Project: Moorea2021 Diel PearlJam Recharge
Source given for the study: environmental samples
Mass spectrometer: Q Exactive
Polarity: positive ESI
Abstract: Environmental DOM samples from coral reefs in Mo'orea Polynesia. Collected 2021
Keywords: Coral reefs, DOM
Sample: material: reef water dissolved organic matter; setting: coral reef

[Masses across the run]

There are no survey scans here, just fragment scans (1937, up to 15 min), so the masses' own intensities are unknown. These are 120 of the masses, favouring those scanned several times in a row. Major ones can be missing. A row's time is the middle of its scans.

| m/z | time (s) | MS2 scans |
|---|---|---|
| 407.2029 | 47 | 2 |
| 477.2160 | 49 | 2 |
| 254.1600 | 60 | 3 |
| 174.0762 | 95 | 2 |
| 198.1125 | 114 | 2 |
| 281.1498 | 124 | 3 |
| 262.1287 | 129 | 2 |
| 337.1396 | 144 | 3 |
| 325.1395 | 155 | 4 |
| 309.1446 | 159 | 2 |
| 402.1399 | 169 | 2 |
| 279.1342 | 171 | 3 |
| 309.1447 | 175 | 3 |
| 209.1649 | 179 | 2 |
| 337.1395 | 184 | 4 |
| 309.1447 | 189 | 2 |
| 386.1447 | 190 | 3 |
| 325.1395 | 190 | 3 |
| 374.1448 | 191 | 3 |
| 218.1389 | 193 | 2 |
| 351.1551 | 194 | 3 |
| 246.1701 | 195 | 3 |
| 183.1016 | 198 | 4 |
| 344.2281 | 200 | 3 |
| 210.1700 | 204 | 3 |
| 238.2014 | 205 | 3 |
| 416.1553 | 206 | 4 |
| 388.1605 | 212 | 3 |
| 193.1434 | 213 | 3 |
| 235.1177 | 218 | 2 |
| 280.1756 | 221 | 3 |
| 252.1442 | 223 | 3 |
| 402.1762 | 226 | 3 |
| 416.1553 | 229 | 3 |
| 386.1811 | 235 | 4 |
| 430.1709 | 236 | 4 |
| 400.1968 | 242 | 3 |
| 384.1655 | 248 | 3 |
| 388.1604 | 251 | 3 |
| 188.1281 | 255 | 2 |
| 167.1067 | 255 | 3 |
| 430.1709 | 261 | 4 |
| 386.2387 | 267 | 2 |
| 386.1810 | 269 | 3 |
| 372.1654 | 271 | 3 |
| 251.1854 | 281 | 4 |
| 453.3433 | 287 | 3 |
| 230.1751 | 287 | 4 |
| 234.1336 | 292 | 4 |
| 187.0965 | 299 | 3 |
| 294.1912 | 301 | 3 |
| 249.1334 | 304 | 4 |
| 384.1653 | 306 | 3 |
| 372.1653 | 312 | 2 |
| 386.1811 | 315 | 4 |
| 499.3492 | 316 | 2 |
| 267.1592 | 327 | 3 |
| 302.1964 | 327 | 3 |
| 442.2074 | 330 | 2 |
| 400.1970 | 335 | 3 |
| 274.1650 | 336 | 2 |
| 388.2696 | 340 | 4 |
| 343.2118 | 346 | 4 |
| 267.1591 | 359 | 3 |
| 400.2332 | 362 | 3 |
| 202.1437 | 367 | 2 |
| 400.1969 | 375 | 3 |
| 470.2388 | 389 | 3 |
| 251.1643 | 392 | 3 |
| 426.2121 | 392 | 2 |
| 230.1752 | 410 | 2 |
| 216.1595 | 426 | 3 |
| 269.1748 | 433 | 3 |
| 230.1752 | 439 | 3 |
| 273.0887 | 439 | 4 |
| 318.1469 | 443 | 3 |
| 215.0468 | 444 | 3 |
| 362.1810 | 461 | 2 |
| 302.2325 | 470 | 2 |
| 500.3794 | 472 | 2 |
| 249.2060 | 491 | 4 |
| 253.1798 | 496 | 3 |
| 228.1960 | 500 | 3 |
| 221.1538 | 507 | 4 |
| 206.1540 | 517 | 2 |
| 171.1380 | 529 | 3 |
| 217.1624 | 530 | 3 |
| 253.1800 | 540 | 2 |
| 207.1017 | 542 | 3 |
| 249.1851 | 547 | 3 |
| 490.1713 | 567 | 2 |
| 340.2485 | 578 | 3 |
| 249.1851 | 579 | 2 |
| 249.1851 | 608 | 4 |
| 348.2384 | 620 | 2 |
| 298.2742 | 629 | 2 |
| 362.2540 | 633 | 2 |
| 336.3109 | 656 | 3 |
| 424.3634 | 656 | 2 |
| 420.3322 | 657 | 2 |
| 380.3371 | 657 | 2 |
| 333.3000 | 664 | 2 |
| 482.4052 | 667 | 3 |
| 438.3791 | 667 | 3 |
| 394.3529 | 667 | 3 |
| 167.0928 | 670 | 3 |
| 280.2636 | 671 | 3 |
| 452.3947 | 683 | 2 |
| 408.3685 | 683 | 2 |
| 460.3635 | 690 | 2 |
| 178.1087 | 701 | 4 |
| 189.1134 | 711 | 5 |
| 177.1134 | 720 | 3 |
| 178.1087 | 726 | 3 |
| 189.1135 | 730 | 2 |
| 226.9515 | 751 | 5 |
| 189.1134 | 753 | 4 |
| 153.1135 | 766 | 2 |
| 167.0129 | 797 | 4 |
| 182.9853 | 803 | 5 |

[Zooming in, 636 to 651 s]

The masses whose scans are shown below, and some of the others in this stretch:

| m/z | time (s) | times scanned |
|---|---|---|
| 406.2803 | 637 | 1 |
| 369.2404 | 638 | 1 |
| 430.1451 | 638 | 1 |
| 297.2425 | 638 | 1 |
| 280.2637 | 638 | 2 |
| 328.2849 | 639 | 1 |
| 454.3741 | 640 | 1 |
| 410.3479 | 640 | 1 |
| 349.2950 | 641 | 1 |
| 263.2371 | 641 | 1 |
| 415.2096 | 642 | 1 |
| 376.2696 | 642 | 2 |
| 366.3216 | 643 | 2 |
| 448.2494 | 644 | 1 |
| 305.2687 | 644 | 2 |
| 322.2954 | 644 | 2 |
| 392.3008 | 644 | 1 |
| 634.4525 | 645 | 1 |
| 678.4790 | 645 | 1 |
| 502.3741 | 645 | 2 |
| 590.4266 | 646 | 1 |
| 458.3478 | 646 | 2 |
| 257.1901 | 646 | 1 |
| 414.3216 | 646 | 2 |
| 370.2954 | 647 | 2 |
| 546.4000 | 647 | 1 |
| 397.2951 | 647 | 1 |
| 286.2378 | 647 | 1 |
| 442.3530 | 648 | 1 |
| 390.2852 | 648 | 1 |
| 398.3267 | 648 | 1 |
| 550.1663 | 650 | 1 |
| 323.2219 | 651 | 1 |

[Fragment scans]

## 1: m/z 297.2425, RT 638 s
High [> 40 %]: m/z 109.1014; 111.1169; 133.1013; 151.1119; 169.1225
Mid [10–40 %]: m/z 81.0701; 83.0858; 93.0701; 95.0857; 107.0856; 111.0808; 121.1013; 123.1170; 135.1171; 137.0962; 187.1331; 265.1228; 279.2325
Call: Ion formula C18H33O3+; adduct and structure open. Estimated probability 0.97.
Annotated peaks: m/z 81.0701 C6H9+; m/z 83.0858 C6H11+; m/z 93.0701 C7H9+; m/z 95.0857 C7H11+; m/z 107.0856 C8H11+; m/z 109.1014 C8H13+; m/z 111.0808 C7H11O+; m/z 111.1169 C8H15+; m/z 121.1013 C9H13+; m/z 123.1170 C9H15+; m/z 133.1013 C10H13+; m/z 135.1171 C10H15+; m/z 137.0962 C9H13O+; m/z 151.1119 C10H15O+; m/z 169.1225 C10H17O2+; m/z 187.1331 C10H19O3+; m/z 279.2325 C18H31O2+ (H2O lost)

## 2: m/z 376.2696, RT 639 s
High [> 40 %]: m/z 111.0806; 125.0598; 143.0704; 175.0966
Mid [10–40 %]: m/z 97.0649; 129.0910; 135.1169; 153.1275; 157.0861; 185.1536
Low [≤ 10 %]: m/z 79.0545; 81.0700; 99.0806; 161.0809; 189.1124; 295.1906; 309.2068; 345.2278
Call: C19H38NO6+; most likely C19H34O6 as [M+NH4]+. No structure assigned. Estimated probability 0.98. Likely class: Fatty Acyls.
Annotated peaks: m/z 79.0545 C6H7+; m/z 81.0700 C6H9+; m/z 97.0649 C6H9O+; m/z 99.0806 C6H11O+; m/z 111.0806 C7H11O+; m/z 125.0598 C7H9O2+; m/z 129.0910 C7H13O2+; m/z 135.1169 C10H15+; m/z 143.0704 C7H11O3+; m/z 153.1275 C10H17O+; m/z 157.0861 C8H13O3+; m/z 161.0809 C7H13O4+; m/z 175.0966 C8H15O4+; m/z 185.1536 C11H21O2+; m/z 189.1124 C9H17O4+; m/z 295.1906 C17H27O4+; m/z 309.2068 C18H29O4+; m/z 345.2278 C18H33O6+ (CH5N lost)

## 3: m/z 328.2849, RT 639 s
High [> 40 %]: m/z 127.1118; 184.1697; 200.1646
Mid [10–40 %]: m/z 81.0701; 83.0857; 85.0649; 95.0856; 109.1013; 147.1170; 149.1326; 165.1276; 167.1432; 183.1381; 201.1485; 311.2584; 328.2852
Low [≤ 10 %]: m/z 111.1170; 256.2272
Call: Ion formula C19H38NO3+; adduct and structure open. Estimated probability 1.00.
Annotated peaks: m/z 81.0701 C6H9+; m/z 83.0857 C6H11+; m/z 85.0649 C5H9O+; m/z 95.0856 C7H11+; m/z 109.1013 C8H13+; m/z 111.1170 C8H15+; m/z 127.1118 C8H15O+; m/z 147.1170 C11H15+; m/z 149.1326 C11H17+; m/z 165.1276 C11H17O+; m/z 167.1432 C11H19O+; m/z 183.1381 C11H19O2+; m/z 184.1697 C11H22NO+; m/z 200.1646 C11H22NO2+; m/z 201.1485 C11H21O3+; m/z 256.2272 C15H30NO2+ (C4H8O lost); m/z 311.2584 C19H35O3+ (NH3 lost); m/z 328.2852 C19H38NO3+ (precursor)

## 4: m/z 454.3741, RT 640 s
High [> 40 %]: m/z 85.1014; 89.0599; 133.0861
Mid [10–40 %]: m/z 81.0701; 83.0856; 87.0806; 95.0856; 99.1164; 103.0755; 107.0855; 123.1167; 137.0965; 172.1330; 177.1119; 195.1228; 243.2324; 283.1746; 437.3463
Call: C23H52NO7+; most likely C23H48O7 as [M+NH4]+. No structure assigned. A better scan would help confirm this. Estimated probability 0.87.
Structure candidates for C23H48O7 [M+NH4]+, most likely first: CCCCCCCCCCCOCCOCCOCCOCCOCCOCCO: 13%; other: 87%
Annotated peaks: m/z 81.0701 C6H9+; m/z 83.0856 C6H11+; m/z 85.1014 C6H13+; m/z 87.0806 C5H11O+; m/z 89.0599 C4H9O2+; m/z 95.0856 C7H11+; m/z 99.1164 C7H15+; m/z 103.0755 C5H11O2+; m/z 107.0855 C8H11+; m/z 123.1167 C9H15+; m/z 133.0861 C6H13O3+; m/z 137.0965 C9H13O+; m/z 172.1330 C9H18NO2+; m/z 177.1119 C8H17O4+; m/z 195.1228 C8H19O5+; m/z 243.2324 C15H31O2+; m/z 283.1746 C12H27O7+; m/z 437.3463 C23H49O7+ (NH3 lost)

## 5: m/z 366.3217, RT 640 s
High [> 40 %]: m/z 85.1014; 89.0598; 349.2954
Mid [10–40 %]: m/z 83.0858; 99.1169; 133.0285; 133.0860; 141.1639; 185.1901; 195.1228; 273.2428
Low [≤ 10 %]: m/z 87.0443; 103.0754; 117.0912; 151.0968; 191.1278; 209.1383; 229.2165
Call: C19H44NO5+; most likely C19H40O5 as [M+NH4]+. No structure assigned. Estimated probability 0.98. Likely class: Organooxygen compounds.
Annotated peaks: m/z 83.0858 C6H11+; m/z 85.1014 C6H13+; m/z 87.0443 C4H7O2+; m/z 99.1169 C7H15+; m/z 103.0754 C5H11O2+; m/z 117.0912 C6H13O2+; m/z 141.1639 C10H21+; m/z 151.0968 C6H15O4+; m/z 185.1901 C12H25O+; m/z 191.1278 C9H19O4+; m/z 195.1228 C8H19O5+; m/z 209.1383 C9H21O5+; m/z 273.2428 C16H33O3+; m/z 349.2954 C19H41O5+ (NH3 lost)

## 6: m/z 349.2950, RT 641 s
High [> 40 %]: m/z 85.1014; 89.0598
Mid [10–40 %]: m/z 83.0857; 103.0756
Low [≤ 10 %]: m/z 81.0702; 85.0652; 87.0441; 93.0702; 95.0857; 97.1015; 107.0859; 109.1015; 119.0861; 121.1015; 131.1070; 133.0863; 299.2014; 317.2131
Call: Appears at about the same time as scan 5, and together they fit one molecule, C19H40O5, as [M+NH4]+ there and [M+H]+ here. So this ion is probably C19H41O5+.
Structure candidates for C19H40O5 [M+H]+, most likely first: CCCCCCCCCCOCCOCCOCCOCC(C)O (in silico): 8%; CCCCCCCCCCOCC(C)OCCOCCOCCO (in silico): 3%; CCCCCCCCCCOCCOCCOCCOCCCO (in silico): 3%; other: 86%
Annotated peaks: m/z 81.0702 C6H9+; m/z 83.0857 C6H11+; m/z 85.0652 C5H9O+; m/z 85.1014 C6H13+; m/z 87.0441 C4H7O2+; m/z 93.0702 C7H9+; m/z 95.0857 C7H11+; m/z 97.1015 C7H13+; m/z 103.0756 C5H11O2+; m/z 107.0859 C8H11+; m/z 109.1015 C8H13+; m/z 119.0861 C9H11+; m/z 121.1015 C9H13+; m/z 131.1070 C7H15O2+

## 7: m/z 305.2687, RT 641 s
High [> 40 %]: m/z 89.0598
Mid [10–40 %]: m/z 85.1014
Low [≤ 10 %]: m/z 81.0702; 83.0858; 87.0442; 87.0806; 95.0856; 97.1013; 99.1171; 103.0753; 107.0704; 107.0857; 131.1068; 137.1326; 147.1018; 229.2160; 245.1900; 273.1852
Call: C17H37O4+; most likely C17H36O4 as [M+H]+. No structure assigned. Estimated probability 0.99. Likely class: Organooxygen compounds.
Structure candidates for C17H36O4 [M+H]+, most likely first: CCCCCCCCCCOCCOCCOCC(C)O (in silico): 17%; CCCCCCCCCCOCCOCCOCCCO (in silico): 3%; other: 80%
Annotated peaks: m/z 83.0858 C6H11+; m/z 85.1014 C6H13+; m/z 87.0442 C4H7O2+; m/z 131.1068 C7H15O2+

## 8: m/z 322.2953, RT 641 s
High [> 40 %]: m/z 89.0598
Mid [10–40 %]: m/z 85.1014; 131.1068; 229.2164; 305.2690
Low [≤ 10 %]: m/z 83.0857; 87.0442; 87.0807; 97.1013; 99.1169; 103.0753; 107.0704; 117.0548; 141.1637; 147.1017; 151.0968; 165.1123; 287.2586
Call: Comes out with scan 7, and the two masses fit one molecule, C17H36O4, as [M+H]+ there and [M+NH4]+ here. So this ion is probably C17H40NO4+.
Structure candidates for C17H36O4 [M+NH4]+, most likely first: CCCCCCCCCCOCCOCCOCC(C)O (in silico): 16%; other: 84%
Annotated peaks: m/z 83.0857 C6H11+; m/z 85.1014 C6H13+; m/z 87.0442 C4H7O2+; m/z 131.1068 C7H15O2+; m/z 147.1017 C7H15O3+; m/z 229.2164 C14H29O2+; m/z 287.2586 C17H35O3+ (H2O + NH3 lost); m/z 305.2690 C17H37O4+ (NH3 lost)

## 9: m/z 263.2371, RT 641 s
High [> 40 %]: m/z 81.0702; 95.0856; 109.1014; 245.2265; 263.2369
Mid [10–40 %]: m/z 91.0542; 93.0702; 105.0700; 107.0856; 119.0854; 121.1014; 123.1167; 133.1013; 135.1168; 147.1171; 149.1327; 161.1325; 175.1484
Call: Ion formula C18H31O+; adduct and structure open. Estimated probability 1.00.
Annotated peaks: m/z 81.0702 C6H9+; m/z 91.0542 C7H7+; m/z 93.0702 C7H9+; m/z 95.0856 C7H11+; m/z 105.0700 C8H9+; m/z 107.0856 C8H11+; m/z 109.1014 C8H13+; m/z 119.0854 C9H11+; m/z 121.1014 C9H13+; m/z 123.1167 C9H15+; m/z 133.1013 C10H13+; m/z 135.1168 C10H15+; m/z 147.1171 C11H15+; m/z 149.1327 C11H17+; m/z 161.1325 C12H17+; m/z 175.1484 C13H19+ (C5H12O lost); m/z 245.2265 C18H29+ (H2O lost); m/z 263.2369 C18H31O+ (precursor)

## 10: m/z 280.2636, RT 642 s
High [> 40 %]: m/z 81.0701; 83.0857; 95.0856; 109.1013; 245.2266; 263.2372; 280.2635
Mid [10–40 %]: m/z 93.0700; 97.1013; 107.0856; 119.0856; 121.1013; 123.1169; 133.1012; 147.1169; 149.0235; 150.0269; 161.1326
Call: Ion formula C18H34NO+; adduct and structure open. Estimated probability 0.99.
Annotated peaks: m/z 81.0701 C6H9+; m/z 83.0857 C6H11+; m/z 93.0700 C7H9+; m/z 95.0856 C7H11+; m/z 97.1013 C7H13+; m/z 107.0856 C8H11+; m/z 109.1013 C8H13+; m/z 119.0856 C9H11+; m/z 121.1013 C9H13+; m/z 123.1169 C9H15+; m/z 133.1012 C10H13+; m/z 147.1169 C11H15+; m/z 245.2266 C18H29+ (H2O + NH3 lost); m/z 263.2372 C18H31O+ (NH3 lost); m/z 280.2635 C18H34NO+ (precursor)

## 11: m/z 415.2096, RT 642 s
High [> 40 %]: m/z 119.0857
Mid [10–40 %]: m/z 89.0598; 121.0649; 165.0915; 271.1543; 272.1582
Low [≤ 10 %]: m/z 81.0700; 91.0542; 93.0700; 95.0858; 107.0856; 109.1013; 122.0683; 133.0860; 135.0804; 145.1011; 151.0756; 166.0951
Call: C22H32NaO6+; most likely C22H32O6 as [M+Na]+. No structure assigned. A better scan would help confirm this. Estimated probability 0.81.
Structure candidates for C22H32O6 [M+Na]+, most likely first: CC(=O)OC1(C)C(OC(=O)C2(C)OC2C)CCC2(C)CC(=O)C(=C(C)C)CC21: 24%; 10-hydroperoxy-h4-neuroprostane, CCC=CCC1C2CC(OO2)C1C=CC(CC=CCC=CCCC(=O)O)OO: 11%; CCC=CCC=CCC=CC=CC1CC(C(CC=CCCC(=O)O)OO)OO1: 7%; CCC=CCC=CCC(C=CC1C2CC(OO2)C1CC=CCCC(=O)O)OO: 6%; COC1=CC(C)C2CC3OC(O)CC4C(C)C5OCOC5C(C2(C)C1=O)C34C: 4%; other: 48%
Annotated peaks: m/z 81.0700 C6H9+; m/z 91.0542 C7H7+; m/z 93.0700 C7H9+; m/z 95.0858 C7H11+; m/z 107.0856 C8H11+; m/z 109.1013 C8H13+; m/z 119.0857 C9H11+; m/z 121.0649 C8H9O+; m/z 135.0804 C9H11O+; m/z 145.1011 C11H13+; m/z 151.0756 C9H11O2+; m/z 165.0915 C10H13O2+; m/z 271.1543 C14H23O5+

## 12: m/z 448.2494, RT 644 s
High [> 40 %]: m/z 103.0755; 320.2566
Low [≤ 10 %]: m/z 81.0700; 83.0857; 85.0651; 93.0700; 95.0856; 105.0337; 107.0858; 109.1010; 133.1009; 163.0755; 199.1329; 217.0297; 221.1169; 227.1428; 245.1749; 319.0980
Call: Small ions: 103.0755 C5H11O2+, 95.0856 C7H11+. No formula scored well. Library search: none.

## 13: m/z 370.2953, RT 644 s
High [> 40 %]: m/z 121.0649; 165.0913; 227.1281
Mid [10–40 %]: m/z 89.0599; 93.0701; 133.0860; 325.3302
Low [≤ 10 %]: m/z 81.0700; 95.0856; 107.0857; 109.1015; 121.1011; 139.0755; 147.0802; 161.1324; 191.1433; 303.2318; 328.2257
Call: C21H40NO4+; most likely C21H36O4 as [M+NH4]+. No structure assigned. Estimated probability 0.93.
Annotated peaks: m/z 81.0700 C6H9+; m/z 93.0701 C7H9+; m/z 95.0856 C7H11+; m/z 107.0857 C8H11+; m/z 109.1015 C8H13+; m/z 121.0649 C8H9O+; m/z 121.1011 C9H13+; m/z 139.0755 C8H11O2+; m/z 147.0802 C10H11O+; m/z 165.0913 C10H13O2+; m/z 191.1433 C13H19O+; m/z 227.1281 C12H19O4+; m/z 303.2318 C20H31O2+

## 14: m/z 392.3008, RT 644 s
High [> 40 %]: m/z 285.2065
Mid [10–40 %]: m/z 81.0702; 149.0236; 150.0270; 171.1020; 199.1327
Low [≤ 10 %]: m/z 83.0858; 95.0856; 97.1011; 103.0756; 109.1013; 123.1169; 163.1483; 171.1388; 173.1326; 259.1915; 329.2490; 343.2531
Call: Ion formula C20H42NO6+; adduct and structure open. A better scan would help confirm this. Some main peaks are unassigned, so the spectrum may be mixed.

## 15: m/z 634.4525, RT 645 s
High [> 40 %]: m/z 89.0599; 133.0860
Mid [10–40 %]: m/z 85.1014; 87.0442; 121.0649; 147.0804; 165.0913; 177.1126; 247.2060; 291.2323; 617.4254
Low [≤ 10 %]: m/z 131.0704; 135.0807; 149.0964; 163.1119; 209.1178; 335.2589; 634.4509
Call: Putatively Nonoxynol-9 (C33H60O10, [M+NH4]+): C(CCCCCC)CCc1ccc(OCCOCCOCCOCCOCCOCCOCCOCCOCCO)cc1. (Benzenoids / Phenol ethers).
Annotated peaks: m/z 85.1014 C6H13+; m/z 87.0442 C4H7O2+; m/z 89.0599 C4H9O2+; m/z 121.0649 C8H9O+; m/z 131.0704 C6H11O3+; m/z 133.0860 C6H13O3+; m/z 135.0807 C9H11O+; m/z 147.0804 C10H11O+; m/z 149.0964 C10H13O+; m/z 163.1119 C11H15O+; m/z 165.0913 C10H13O2+; m/z 177.1126 C8H17O4+; m/z 209.1178 C12H17O3+; m/z 247.2060 C17H27O+; m/z 291.2323 C19H31O2+; m/z 335.2589 C21H35O3+; m/z 617.4254 C33H61O10+ (NH3 lost); m/z 634.4509 C33H64NO10+ (precursor)

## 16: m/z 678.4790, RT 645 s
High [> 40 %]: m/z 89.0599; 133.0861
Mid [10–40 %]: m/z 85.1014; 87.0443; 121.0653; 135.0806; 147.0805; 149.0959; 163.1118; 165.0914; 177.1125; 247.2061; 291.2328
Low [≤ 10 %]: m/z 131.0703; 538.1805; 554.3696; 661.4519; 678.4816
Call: Tentatively CCCCCCCCCc1ccc(OCCOCCOCCOCCOCCOCCOCCOCCOCCOCCO)cc1 or a related isomer (C35H64O11, [M+NH4]+). Estimated probability 0.52.
Structure candidates for C35H64O11 [M+NH4]+, most likely first: CCCCCCCCCc1ccc(OCCOCCOCCOCCOCCOCCOCCOCCOCCOCCO)cc1: 18%; CCCCCCC(C)(C)c1ccc(OCCOCCOCCOCCOCCOCCOCCOCCOCCOCCO)cc1: 14%; CC(C)CC(C)CC(C)c1ccc(OCCOCCOCCOCCOCCOCCOCCOCCOCCOCCO)cc1: 6%; other: 62%
Annotated peaks: m/z 85.1014 C6H13+; m/z 87.0443 C4H7O2+; m/z 89.0599 C4H9O2+; m/z 121.0653 C8H9O+; m/z 131.0703 C6H11O3+; m/z 133.0861 C6H13O3+; m/z 135.0806 C9H11O+; m/z 147.0805 C10H11O+; m/z 149.0959 C10H13O+; m/z 163.1118 C11H15O+; m/z 165.0914 C10H13O2+; m/z 177.1125 C8H17O4+; m/z 247.2061 C17H27O+; m/z 291.2328 C19H31O2+; m/z 661.4519 C35H65O11+ (NH3 lost); m/z 678.4816 C35H68NO11+ (precursor)

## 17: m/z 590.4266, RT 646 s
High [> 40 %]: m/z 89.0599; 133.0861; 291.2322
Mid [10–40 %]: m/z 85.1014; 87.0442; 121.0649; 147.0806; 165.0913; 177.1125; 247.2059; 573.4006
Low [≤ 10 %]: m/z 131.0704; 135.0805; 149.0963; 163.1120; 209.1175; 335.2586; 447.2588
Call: Tentatively CCCCCCCCCc1ccc(OCCOCCOCCOCCOCCOCCOCCOCCO)cc1 or a related isomer (C31H56O9, [M+NH4]+). Estimated probability 0.52. Likely class: Phenol ethers.
Structure candidates for C31H56O9 [M+NH4]+, most likely first: CCCCCCCCCc1ccc(OCCOCCOCCOCCOCCOCCOCCOCCO)cc1: 30%; CCCCCCC(C)(C)c1ccc(OCCOCCOCCOCCOCCOCCOCCOCCO)cc1: 20%; other: 50%
Annotated peaks: m/z 85.1014 C6H13+; m/z 87.0442 C4H7O2+; m/z 121.0649 C8H9O+; m/z 131.0704 C6H11O3+; m/z 135.0805 C9H11O+; m/z 147.0806 C10H11O+; m/z 149.0963 C10H13O+; m/z 163.1120 C11H15O+; m/z 165.0913 C10H13O2+; m/z 209.1175 C12H17O3+; m/z 247.2059 C17H27O+; m/z 291.2322 C19H31O2+; m/z 447.2588 C22H39O9+; m/z 573.4006 C31H57O9+ (NH3 lost)

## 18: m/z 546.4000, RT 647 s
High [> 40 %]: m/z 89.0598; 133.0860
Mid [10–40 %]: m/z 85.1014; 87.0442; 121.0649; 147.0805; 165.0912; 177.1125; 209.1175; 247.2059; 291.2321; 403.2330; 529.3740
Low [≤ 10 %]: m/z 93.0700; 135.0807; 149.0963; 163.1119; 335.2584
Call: Tentatively CCCCCCCCCc1ccc(OCCOCCOCCOCCOCCOCCOCCO)cc1 or a related isomer (C29H52O8, [M+NH4]+). Estimated probability 0.52. Likely class: Benzene and substituted derivatives.
Structure candidates for C29H52O8 [M+NH4]+, most likely first: CCCCCCCCCc1ccc(OCCOCCOCCOCCOCCOCCOCCO)cc1: 22%; CCCCCCC(C)(C)c1ccc(OCCOCCOCCOCCOCCOCCOCCO)cc1: 18%; other: 60%
Annotated peaks: m/z 85.1014 C6H13+; m/z 87.0442 C4H7O2+; m/z 93.0700 C7H9+; m/z 121.0649 C8H9O+; m/z 135.0807 C9H11O+; m/z 147.0805 C10H11O+; m/z 149.0963 C10H13O+; m/z 163.1119 C11H15O+; m/z 165.0912 C10H13O2+; m/z 209.1175 C12H17O3+; m/z 247.2059 C17H27O+; m/z 291.2321 C19H31O2+; m/z 403.2330 C20H35O8+; m/z 529.3740 C29H53O8+ (NH3 lost)

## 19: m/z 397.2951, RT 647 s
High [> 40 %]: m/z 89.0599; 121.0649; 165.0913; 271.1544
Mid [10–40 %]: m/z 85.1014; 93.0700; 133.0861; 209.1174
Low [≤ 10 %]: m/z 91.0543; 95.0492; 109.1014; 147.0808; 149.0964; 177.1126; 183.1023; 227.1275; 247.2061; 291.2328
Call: Ion formula C23H41O5+; adduct and structure open. Estimated probability 1.00.
Annotated peaks: m/z 85.1014 C6H13+; m/z 93.0700 C7H9+; m/z 95.0492 C6H7O+; m/z 109.1014 C8H13+; m/z 121.0649 C8H9O+; m/z 147.0808 C10H11O+; m/z 165.0913 C10H13O2+; m/z 183.1023 C10H15O3+; m/z 209.1174 C12H17O3+; m/z 247.2061 C17H27O+; m/z 271.1544 C14H23O5+; m/z 291.2328 C19H31O2+

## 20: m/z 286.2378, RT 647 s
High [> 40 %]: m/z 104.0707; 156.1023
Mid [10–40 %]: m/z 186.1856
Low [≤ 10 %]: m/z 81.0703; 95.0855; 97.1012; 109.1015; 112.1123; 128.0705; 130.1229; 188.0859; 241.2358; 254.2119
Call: C16H32NO3+; most likely C16H31NO3 as [M+H]+. No structure assigned. Estimated probability 0.91.
Annotated peaks: m/z 81.0703 C6H9+; m/z 104.0707 C4H10NO2+; m/z 109.1015 C8H13+; m/z 112.1123 C7H14N+; m/z 128.0705 C6H10NO2+; m/z 130.1229 C7H16NO+; m/z 156.1023 C8H14NO2+; m/z 186.1856 C11H24NO+

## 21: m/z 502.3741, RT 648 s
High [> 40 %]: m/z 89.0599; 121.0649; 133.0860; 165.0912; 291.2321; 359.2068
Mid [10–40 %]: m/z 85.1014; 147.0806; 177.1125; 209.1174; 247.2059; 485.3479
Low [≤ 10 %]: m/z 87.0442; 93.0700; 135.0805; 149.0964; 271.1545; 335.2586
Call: C27H52NO7+; most likely C27H48O7 as [M+NH4]+. No structure assigned. Estimated probability 1.00. Likely class: Benzene and substituted derivatives.
Structure candidates for C27H48O7 [M+NH4]+, most likely first: CCCCCCC(C)(C)c1ccc(OCCOCCOCCOCCOCCOCCO)cc1: 21%; CCCCCCCCCc1ccc(OCCOCCOCCOCCOCCOCCO)cc1: 14%; other: 65%
Annotated peaks: m/z 85.1014 C6H13+; m/z 87.0442 C4H7O2+; m/z 93.0700 C7H9+; m/z 121.0649 C8H9O+; m/z 135.0805 C9H11O+; m/z 147.0806 C10H11O+; m/z 149.0964 C10H13O+; m/z 165.0912 C10H13O2+; m/z 209.1174 C12H17O3+; m/z 247.2059 C17H27O+; m/z 271.1545 C14H23O5+; m/z 359.2068 C18H31O7+; m/z 485.3479 C27H49O7+ (NH3 lost)

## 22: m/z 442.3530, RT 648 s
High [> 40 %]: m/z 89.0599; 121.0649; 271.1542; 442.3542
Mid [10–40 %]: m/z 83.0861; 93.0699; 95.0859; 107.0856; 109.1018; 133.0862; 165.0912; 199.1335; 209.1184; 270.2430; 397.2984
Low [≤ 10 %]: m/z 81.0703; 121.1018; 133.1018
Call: Ion formula C25H48NO5+; adduct and structure open. Estimated probability 0.99.
Annotated peaks: m/z 81.0703 C6H9+; m/z 83.0861 C6H11+; m/z 93.0699 C7H9+; m/z 95.0859 C7H11+; m/z 107.0856 C8H11+; m/z 109.1018 C8H13+; m/z 121.0649 C8H9O+; m/z 121.1018 C9H13+; m/z 133.1018 C10H13+; m/z 165.0912 C10H13O2+; m/z 199.1335 C11H19O3+; m/z 209.1184 C12H17O3+; m/z 270.2430 C16H32NO2+; m/z 271.1542 C14H23O5+; m/z 442.3542 C25H48NO5+ (precursor)

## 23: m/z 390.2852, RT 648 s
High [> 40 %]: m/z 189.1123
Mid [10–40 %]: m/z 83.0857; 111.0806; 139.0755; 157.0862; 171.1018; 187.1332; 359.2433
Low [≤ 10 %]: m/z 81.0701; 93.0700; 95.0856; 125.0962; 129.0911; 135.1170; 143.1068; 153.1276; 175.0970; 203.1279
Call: Ion formula C20H40NO6+; adduct and structure open. Estimated probability 0.98.
Annotated peaks: m/z 83.0857 C6H11+; m/z 111.0806 C7H11O+; m/z 125.0962 C8H13O+; m/z 139.0755 C8H11O2+; m/z 143.1068 C8H15O2+; m/z 153.1276 C10H17O+; m/z 157.0862 C8H13O3+; m/z 171.1018 C9H15O3+; m/z 187.1332 C10H19O3+; m/z 189.1123 C9H17O4+; m/z 203.1279 C10H19O4+; m/z 359.2433 C19H35O6+ (CH5N lost)

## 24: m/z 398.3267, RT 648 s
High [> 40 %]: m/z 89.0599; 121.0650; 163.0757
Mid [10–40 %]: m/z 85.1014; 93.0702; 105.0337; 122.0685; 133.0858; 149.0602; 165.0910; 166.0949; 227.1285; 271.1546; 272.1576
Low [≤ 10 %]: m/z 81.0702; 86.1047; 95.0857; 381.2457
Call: C23H44NO4+; most likely C23H40O4 as [M+NH4]+. No structure assigned. Estimated probability 0.74.
Annotated peaks: m/z 81.0702 C6H9+; m/z 85.1014 C6H13+; m/z 93.0702 C7H9+; m/z 95.0857 C7H11+; m/z 105.0337 C7H5O+; m/z 121.0650 C8H9O+; m/z 149.0602 C9H9O2+; m/z 163.0757 C10H11O2+; m/z 165.0910 C10H13O2+; m/z 227.1285 C12H19O4+

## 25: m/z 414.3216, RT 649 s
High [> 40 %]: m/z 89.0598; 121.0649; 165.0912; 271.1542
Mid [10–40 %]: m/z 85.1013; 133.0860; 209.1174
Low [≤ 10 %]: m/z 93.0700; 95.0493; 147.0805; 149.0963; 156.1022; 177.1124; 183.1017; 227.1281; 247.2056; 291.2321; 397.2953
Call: C23H44NO5+; most likely C23H40O5 as [M+NH4]+. No structure assigned. Estimated probability 1.00.
Annotated peaks: m/z 85.1013 C6H13+; m/z 93.0700 C7H9+; m/z 121.0649 C8H9O+; m/z 147.0805 C10H11O+; m/z 156.1022 C8H14NO2+; m/z 165.0912 C10H13O2+; m/z 183.1017 C10H15O3+; m/z 209.1174 C12H17O3+; m/z 271.1542 C14H23O5+; m/z 397.2953 C23H41O5+ (NH3 lost)

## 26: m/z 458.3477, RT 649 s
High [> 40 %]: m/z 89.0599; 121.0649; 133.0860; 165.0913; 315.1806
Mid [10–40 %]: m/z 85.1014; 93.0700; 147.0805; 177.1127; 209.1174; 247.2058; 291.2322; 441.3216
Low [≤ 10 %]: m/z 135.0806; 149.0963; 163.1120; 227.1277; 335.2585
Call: C25H48NO6+; most likely C25H44O6 as [M+NH4]+. No structure assigned. Estimated probability 1.00. Likely class: Benzene and substituted derivatives.
Structure candidates for C25H44O6 [M+NH4]+, most likely first: CCCCCCC(C)(C)c1ccc(OCCOCCOCCOCCOCCO)cc1: 28%; CCCCCCCCCc1ccc(OCCOCCOCCOCCOCCO)cc1: 14%; other: 58%
Annotated peaks: m/z 85.1014 C6H13+; m/z 93.0700 C7H9+; m/z 121.0649 C8H9O+; m/z 135.0806 C9H11O+; m/z 147.0805 C10H11O+; m/z 149.0963 C10H13O+; m/z 163.1120 C11H15O+; m/z 165.0913 C10H13O2+; m/z 209.1174 C12H17O3+; m/z 227.1277 C12H19O4+; m/z 247.2058 C17H27O+; m/z 315.1806 C16H27O6+; m/z 441.3216 C25H45O6+ (NH3 lost)

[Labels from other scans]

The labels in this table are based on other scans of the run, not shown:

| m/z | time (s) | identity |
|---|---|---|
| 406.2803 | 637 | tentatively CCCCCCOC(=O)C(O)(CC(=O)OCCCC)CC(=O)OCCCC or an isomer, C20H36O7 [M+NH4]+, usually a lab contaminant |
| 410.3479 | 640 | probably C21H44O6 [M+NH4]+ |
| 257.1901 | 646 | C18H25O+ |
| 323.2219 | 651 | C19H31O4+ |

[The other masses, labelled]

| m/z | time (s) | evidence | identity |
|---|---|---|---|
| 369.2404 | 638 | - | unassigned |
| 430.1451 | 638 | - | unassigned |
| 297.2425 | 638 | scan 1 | C18H33O3+ |
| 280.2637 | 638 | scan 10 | C18H34NO+ |
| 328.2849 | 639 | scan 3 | C19H38NO3+ |
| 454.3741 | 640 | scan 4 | probably C23H48O7 [M+NH4]+ |
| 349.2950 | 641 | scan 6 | probably C19H40O5 [M+H]+ |
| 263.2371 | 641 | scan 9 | C18H31O+ |
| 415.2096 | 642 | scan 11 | probably C22H32O6 [M+Na]+ |
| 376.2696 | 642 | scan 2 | probably C19H34O6 [M+NH4]+ |
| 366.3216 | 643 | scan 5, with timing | probably [M+NH4]+ of the molecule that gives 349.2950 (C19H40O5) |
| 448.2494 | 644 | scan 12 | unassigned |
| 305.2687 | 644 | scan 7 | probably C17H36O4 [M+H]+ |
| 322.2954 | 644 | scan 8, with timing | probably [M+NH4]+ of the molecule that gives 305.2687 (C17H36O4) |
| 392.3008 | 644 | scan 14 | probably C20H42NO6+ (the spectrum may be mixed) |
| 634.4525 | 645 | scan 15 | putatively Nonoxynol-9, C33H60O10 [M+NH4]+, usually a lab contaminant |
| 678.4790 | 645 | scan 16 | tentatively CCCCCCCCCc1ccc(OCCOCCOCCOCCOCCOCCOCCOCCOCCOCCO)cc1 or an isomer, C35H64O11 [M+NH4]+, usually a lab contaminant |
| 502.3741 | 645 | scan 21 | probably C27H48O7 [M+NH4]+, in a PEG-type series, so probably a contaminant |
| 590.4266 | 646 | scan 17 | tentatively CCCCCCCCCc1ccc(OCCOCCOCCOCCOCCOCCOCCOCCO)cc1 or an isomer, C31H56O9 [M+NH4]+, usually a lab contaminant |
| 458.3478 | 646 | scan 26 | probably C25H44O6 [M+NH4]+, in a PEG-type series, so probably a contaminant |
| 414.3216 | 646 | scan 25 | probably C23H40O5 [M+NH4]+, in a PEG-type series, so probably a contaminant |
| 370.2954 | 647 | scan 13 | probably C21H36O4 [M+NH4]+, in a PEG-type series, so probably a contaminant |
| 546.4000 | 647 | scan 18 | tentatively CCCCCCCCCc1ccc(OCCOCCOCCOCCOCCOCCOCCO)cc1 or an isomer, C29H52O8 [M+NH4]+, usually a lab contaminant |
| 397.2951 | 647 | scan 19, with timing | probably [M+H]+ of the molecule that gives 414.3216 (C23H40O5), in a PEG-type series, so probably a contaminant |
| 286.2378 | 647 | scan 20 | probably C16H31NO3 [M+H]+ |
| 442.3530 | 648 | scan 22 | C25H48NO5+ |
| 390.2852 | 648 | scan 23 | C20H40NO6+ |
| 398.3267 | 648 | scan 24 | probably C23H40O4 [M+NH4]+ |
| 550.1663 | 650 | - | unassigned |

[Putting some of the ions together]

- At 641 s, 2 masses probably come from one molecule, C19H40O5: 349.2950 [M+H]+ and 366.3216 [M+NH4]+.
- At 644 s, 2 masses probably come from one molecule, C17H36O4: 305.2687 [M+H]+ and 322.2954 [M+NH4]+.
- At 646 s, 2 masses probably come from one molecule, C23H40O5, in a PEG-type series, so probably a contaminant: 414.3216 [M+NH4]+ and 397.2951 [M+H]+.